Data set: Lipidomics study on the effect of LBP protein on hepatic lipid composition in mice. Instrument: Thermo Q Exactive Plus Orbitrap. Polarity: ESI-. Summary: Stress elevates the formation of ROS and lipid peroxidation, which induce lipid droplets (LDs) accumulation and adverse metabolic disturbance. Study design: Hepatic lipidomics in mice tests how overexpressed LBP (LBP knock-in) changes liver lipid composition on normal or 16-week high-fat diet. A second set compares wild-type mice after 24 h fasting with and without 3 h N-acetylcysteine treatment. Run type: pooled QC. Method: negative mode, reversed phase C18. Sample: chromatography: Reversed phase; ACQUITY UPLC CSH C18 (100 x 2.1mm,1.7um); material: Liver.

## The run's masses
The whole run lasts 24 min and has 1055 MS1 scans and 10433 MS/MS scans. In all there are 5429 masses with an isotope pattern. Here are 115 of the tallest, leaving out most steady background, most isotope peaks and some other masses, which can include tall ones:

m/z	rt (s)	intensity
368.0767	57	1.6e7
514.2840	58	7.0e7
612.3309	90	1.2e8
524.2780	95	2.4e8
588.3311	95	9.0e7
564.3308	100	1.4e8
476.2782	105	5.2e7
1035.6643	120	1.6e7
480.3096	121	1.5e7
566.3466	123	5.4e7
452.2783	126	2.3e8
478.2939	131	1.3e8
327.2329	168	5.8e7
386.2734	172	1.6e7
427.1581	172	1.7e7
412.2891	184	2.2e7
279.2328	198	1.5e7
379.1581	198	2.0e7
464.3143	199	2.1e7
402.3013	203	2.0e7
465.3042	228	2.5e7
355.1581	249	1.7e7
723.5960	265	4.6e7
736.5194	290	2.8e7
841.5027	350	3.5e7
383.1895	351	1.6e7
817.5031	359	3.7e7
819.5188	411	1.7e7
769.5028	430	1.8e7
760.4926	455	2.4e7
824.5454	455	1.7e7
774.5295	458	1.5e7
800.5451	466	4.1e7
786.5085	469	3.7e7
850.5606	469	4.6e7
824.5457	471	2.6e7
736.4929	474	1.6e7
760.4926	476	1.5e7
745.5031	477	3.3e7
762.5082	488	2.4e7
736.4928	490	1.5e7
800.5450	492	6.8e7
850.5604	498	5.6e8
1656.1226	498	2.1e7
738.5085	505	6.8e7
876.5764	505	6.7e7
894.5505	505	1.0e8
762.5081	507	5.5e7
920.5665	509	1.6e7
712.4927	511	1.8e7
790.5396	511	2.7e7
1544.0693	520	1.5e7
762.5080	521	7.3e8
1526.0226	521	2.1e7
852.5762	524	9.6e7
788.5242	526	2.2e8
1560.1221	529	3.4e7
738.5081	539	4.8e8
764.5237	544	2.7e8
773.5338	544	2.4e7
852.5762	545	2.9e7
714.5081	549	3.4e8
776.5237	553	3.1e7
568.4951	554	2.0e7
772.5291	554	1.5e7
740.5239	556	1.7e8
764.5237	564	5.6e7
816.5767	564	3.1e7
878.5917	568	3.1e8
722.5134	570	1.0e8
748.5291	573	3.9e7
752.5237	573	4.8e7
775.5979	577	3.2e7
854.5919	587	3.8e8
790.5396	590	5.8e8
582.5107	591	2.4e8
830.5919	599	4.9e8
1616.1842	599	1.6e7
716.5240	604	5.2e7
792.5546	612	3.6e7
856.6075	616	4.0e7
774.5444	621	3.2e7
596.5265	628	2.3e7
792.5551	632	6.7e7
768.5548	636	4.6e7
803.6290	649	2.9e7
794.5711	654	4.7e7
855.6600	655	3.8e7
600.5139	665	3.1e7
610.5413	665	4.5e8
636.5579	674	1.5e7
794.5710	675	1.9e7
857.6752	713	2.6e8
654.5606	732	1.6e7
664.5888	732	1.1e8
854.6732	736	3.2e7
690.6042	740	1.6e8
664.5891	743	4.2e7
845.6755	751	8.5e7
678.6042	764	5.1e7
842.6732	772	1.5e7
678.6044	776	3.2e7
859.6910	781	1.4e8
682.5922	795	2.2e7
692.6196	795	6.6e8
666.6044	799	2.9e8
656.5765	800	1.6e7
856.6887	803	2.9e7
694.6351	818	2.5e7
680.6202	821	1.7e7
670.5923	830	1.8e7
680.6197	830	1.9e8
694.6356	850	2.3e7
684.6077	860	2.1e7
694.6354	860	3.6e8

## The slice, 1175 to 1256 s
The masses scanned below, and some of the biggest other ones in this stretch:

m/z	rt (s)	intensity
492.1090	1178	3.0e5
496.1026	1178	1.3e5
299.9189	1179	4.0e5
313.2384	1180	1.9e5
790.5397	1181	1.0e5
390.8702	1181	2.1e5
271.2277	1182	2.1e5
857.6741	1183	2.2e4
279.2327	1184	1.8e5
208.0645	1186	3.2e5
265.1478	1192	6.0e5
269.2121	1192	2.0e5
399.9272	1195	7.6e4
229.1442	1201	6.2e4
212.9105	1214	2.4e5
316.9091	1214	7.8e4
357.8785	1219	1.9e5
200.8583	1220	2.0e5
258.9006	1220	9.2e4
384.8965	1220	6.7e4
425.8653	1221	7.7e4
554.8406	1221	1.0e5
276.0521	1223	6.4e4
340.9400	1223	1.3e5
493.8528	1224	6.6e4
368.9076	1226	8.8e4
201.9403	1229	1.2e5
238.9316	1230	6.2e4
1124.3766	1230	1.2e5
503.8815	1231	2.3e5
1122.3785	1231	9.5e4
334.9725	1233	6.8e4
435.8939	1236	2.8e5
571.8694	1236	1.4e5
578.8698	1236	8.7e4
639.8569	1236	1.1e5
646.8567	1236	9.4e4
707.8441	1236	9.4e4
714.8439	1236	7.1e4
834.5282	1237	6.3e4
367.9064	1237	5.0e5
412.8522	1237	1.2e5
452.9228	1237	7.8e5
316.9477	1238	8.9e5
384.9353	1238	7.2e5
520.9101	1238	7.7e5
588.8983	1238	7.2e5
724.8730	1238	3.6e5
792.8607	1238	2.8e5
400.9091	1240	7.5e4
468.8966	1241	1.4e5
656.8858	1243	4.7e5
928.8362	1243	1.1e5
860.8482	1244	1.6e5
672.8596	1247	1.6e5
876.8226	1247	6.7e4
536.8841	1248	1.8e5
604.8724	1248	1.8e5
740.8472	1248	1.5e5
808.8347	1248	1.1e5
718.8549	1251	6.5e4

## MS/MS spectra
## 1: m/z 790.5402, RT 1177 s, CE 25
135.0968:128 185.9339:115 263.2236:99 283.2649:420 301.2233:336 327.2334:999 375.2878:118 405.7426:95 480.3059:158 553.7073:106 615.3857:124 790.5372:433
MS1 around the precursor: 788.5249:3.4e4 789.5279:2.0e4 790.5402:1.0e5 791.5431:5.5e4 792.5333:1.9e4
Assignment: C45H77NO8P-; most likely C45H78NO8P as [M-H]-. No structure assigned. Class: Glycerophospholipids.
Peak formulas, by exact mass:
- 790.5372: C45H77NO8P- (precursor)
- 327.2334: C22H31O2-
- 283.2649: C18H35O2-

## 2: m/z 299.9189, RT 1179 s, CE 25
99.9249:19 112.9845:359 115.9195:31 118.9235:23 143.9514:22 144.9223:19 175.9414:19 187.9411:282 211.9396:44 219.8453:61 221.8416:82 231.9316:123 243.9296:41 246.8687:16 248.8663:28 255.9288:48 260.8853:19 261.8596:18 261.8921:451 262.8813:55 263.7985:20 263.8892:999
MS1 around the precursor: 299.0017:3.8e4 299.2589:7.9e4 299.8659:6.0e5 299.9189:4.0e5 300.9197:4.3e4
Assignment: Reads as inorganic or metal-containing ion. The spectrum may be mixed.

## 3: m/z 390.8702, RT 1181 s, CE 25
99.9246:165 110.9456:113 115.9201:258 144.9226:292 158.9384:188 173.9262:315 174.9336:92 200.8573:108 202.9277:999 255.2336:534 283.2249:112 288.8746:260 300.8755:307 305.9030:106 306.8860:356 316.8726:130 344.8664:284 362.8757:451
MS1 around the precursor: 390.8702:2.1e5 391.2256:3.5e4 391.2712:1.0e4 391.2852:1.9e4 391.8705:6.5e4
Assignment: Reads as inorganic or metal-containing ion.

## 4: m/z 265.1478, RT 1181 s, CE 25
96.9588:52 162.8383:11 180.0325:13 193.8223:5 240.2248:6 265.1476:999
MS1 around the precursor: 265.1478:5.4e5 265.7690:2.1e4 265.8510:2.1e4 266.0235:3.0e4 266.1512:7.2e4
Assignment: Best ion formula, uncertain: C12H25O4S-. A better scan would help confirm this.

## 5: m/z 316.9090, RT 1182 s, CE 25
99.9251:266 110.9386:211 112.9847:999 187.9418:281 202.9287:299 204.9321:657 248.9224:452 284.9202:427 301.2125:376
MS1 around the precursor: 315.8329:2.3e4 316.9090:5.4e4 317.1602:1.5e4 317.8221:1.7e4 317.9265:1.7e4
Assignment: Reads as inorganic or metal-containing ion.

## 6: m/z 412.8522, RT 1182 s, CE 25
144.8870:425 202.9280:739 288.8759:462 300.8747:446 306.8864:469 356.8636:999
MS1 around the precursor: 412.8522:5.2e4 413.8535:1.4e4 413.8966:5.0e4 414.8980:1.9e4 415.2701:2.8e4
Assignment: Reads as inorganic or metal-containing ion.

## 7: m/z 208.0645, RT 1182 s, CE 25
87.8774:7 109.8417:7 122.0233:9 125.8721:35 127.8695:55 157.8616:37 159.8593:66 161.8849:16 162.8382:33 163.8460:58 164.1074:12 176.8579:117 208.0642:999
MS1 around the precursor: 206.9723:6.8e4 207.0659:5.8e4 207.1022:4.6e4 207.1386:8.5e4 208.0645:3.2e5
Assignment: Reads as inorganic or metal-containing ion.

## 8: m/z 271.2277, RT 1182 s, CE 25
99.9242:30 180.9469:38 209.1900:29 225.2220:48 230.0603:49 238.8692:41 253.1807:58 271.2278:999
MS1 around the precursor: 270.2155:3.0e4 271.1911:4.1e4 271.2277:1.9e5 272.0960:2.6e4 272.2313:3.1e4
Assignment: Best ion formula, uncertain: C16H31O3-.

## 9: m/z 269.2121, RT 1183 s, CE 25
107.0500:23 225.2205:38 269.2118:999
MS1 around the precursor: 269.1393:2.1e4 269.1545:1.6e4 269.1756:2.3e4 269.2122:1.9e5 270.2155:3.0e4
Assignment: Best ion formula, uncertain: C16H29O3-. A better scan would help confirm this.

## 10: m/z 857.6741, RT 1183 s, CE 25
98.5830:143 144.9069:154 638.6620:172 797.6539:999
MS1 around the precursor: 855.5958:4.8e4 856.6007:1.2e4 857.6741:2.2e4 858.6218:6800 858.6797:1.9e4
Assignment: Probably SM 41:2;O2, C46H91N2O6P, as [M+CH3COO]-. A better scan would help confirm this.
Peak formulas, by exact mass:
- 797.6539: C46H90N2O6P- (loss of C2H4O2)
- 638.6620: C45H84N-

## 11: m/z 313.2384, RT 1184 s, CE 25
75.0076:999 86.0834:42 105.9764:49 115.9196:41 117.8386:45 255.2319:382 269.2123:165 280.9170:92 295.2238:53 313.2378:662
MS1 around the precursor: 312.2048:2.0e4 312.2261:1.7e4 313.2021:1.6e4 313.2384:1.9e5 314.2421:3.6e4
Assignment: C18H33O4-; most likely C18H34O4 as [M-H]-. No structure assigned.

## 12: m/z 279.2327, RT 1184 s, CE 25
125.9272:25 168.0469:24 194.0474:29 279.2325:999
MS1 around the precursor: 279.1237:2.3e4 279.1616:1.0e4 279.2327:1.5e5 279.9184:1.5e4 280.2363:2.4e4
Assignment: Best ion formula, uncertain: C18H31O2-. A better scan would help confirm this.

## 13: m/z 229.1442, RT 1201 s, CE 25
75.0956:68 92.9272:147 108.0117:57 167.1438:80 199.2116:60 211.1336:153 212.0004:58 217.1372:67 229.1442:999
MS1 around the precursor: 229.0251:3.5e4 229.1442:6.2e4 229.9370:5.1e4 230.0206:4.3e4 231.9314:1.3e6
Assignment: Best ion formula, uncertain: C12H21O4-. The spectrum may be mixed.

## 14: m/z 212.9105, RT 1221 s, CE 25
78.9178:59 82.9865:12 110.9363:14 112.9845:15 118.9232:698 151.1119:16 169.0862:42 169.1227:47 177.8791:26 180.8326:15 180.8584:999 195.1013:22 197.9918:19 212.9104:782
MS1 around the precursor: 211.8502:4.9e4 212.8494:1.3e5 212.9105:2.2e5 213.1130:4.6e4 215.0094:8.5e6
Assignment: Reads as inorganic or metal-containing ion. The spectrum may be mixed.

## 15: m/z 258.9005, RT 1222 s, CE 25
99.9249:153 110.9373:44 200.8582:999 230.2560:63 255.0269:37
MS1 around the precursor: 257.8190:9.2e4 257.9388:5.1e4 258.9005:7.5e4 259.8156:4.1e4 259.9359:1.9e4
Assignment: Reads as inorganic or metal-containing ion.

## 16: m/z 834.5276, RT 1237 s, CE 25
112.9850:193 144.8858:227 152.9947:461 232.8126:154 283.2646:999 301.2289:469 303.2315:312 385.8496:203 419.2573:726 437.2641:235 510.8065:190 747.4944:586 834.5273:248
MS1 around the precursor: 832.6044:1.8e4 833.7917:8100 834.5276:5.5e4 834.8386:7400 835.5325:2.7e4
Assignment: C46H77NO10P-; most likely C46H78NO10P as [M-H]-. No structure assigned. Class: Glycerophospholipids.
Peak formulas, by exact mass:
- 834.5273: C46H77NO10P- (precursor)
- 747.4944: C43H72O8P- (loss of C3H5NO2)
- 419.2573: C21H40O6P-
- 283.2646: C18H35O2-

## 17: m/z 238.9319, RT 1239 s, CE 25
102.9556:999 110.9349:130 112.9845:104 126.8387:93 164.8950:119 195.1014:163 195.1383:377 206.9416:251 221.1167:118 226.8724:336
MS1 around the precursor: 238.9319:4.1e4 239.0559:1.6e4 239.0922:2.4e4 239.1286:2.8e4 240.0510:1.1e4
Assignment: Reads as inorganic or metal-containing ion. The spectrum may be mixed.

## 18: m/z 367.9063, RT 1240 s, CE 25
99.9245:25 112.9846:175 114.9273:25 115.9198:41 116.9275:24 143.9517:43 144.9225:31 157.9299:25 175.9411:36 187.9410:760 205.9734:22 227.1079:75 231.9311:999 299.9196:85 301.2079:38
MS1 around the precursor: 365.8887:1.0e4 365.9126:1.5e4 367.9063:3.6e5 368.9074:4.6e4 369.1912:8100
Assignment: Reads as inorganic or metal-containing ion.

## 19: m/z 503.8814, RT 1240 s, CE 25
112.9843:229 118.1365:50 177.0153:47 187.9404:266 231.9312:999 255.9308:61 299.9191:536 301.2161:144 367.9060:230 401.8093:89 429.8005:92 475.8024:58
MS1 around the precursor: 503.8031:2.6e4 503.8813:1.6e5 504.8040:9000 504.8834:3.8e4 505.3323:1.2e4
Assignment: Reads as inorganic or metal-containing ion.

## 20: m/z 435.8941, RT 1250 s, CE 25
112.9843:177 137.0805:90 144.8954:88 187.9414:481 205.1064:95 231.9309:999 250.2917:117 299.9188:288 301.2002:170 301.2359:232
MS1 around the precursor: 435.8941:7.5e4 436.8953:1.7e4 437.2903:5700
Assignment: Reads as inorganic or metal-containing ion.

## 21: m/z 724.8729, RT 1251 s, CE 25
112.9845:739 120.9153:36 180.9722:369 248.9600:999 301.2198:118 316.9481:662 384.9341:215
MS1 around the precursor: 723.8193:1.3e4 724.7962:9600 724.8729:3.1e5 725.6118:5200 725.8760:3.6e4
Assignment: Probably not a sample metabolite as such: salt cluster ion, C11H7O18F6Na8-.

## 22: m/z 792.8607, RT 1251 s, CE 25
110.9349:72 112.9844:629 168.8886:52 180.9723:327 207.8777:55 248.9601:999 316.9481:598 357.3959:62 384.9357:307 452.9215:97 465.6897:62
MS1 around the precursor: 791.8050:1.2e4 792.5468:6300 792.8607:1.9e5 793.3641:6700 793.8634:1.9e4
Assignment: Probably not a sample metabolite as such: salt cluster ion, C12H8O20F6Na9-.

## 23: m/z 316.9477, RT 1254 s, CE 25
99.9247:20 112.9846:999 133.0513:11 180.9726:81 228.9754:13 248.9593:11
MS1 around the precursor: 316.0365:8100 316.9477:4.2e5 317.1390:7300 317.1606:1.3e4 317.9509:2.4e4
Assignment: Probably not a sample metabolite as such: salt cluster ion, C5HO6F6Na2-.

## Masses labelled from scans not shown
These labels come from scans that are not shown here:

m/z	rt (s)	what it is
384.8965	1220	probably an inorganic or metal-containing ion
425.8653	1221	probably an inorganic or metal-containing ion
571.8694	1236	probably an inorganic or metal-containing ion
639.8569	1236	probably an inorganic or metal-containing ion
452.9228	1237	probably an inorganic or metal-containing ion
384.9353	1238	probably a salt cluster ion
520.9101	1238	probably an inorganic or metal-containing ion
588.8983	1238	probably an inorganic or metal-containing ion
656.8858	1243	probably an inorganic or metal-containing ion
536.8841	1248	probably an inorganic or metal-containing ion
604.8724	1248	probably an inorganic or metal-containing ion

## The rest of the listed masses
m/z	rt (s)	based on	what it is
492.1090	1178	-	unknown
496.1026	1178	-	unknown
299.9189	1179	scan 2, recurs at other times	probably an inorganic or metal-containing ion (perhaps background, or a peak's tail)
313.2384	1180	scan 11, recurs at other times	probably C18H34O4 [M-H]- (perhaps background, or a peak's tail)
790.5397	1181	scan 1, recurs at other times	probably C45H78NO8P [M-H]- (perhaps background, or a peak's tail)
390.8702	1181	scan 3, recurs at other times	probably an inorganic or metal-containing ion (perhaps background, or a peak's tail)
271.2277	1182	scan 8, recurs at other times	tentatively C16H31O3- (perhaps background, or a peak's tail)
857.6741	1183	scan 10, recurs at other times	likely SM 41:2;O2, C46H91N2O6P [M+CH3COO]- (perhaps background, or a peak's tail)
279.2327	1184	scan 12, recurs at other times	tentatively C18H31O2- (perhaps background, or a peak's tail)
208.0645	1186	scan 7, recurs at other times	probably an inorganic or metal-containing ion (perhaps background, or a peak's tail)
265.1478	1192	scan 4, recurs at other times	tentatively C12H25O4S- (perhaps background, or a peak's tail)
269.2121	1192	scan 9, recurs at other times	tentatively C16H29O3- (perhaps background, or a peak's tail)
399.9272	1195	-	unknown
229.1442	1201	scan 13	tentatively C12H21O4- (the spectrum may be mixed)
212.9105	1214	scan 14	probably an inorganic or metal-containing ion
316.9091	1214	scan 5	probably an inorganic or metal-containing ion
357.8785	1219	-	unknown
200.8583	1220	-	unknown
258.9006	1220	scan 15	probably an inorganic or metal-containing ion
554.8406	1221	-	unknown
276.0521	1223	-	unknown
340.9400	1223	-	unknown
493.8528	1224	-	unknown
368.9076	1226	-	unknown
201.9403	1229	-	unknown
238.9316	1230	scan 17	probably an inorganic or metal-containing ion
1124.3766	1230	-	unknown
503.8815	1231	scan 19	probably an inorganic or metal-containing ion
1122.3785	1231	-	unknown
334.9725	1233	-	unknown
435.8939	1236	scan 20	probably an inorganic or metal-containing ion
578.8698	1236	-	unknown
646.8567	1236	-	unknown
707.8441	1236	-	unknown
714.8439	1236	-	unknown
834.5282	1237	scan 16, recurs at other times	probably C46H78NO10P [M-H]- (perhaps background, or a peak's tail)
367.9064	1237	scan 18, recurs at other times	probably an inorganic or metal-containing ion (perhaps background, or a peak's tail)
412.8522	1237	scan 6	probably an inorganic or metal-containing ion
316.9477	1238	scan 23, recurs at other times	probably a salt cluster ion (perhaps background, or a peak's tail)
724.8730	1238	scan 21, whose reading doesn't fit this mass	unknown
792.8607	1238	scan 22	probably a salt cluster ion
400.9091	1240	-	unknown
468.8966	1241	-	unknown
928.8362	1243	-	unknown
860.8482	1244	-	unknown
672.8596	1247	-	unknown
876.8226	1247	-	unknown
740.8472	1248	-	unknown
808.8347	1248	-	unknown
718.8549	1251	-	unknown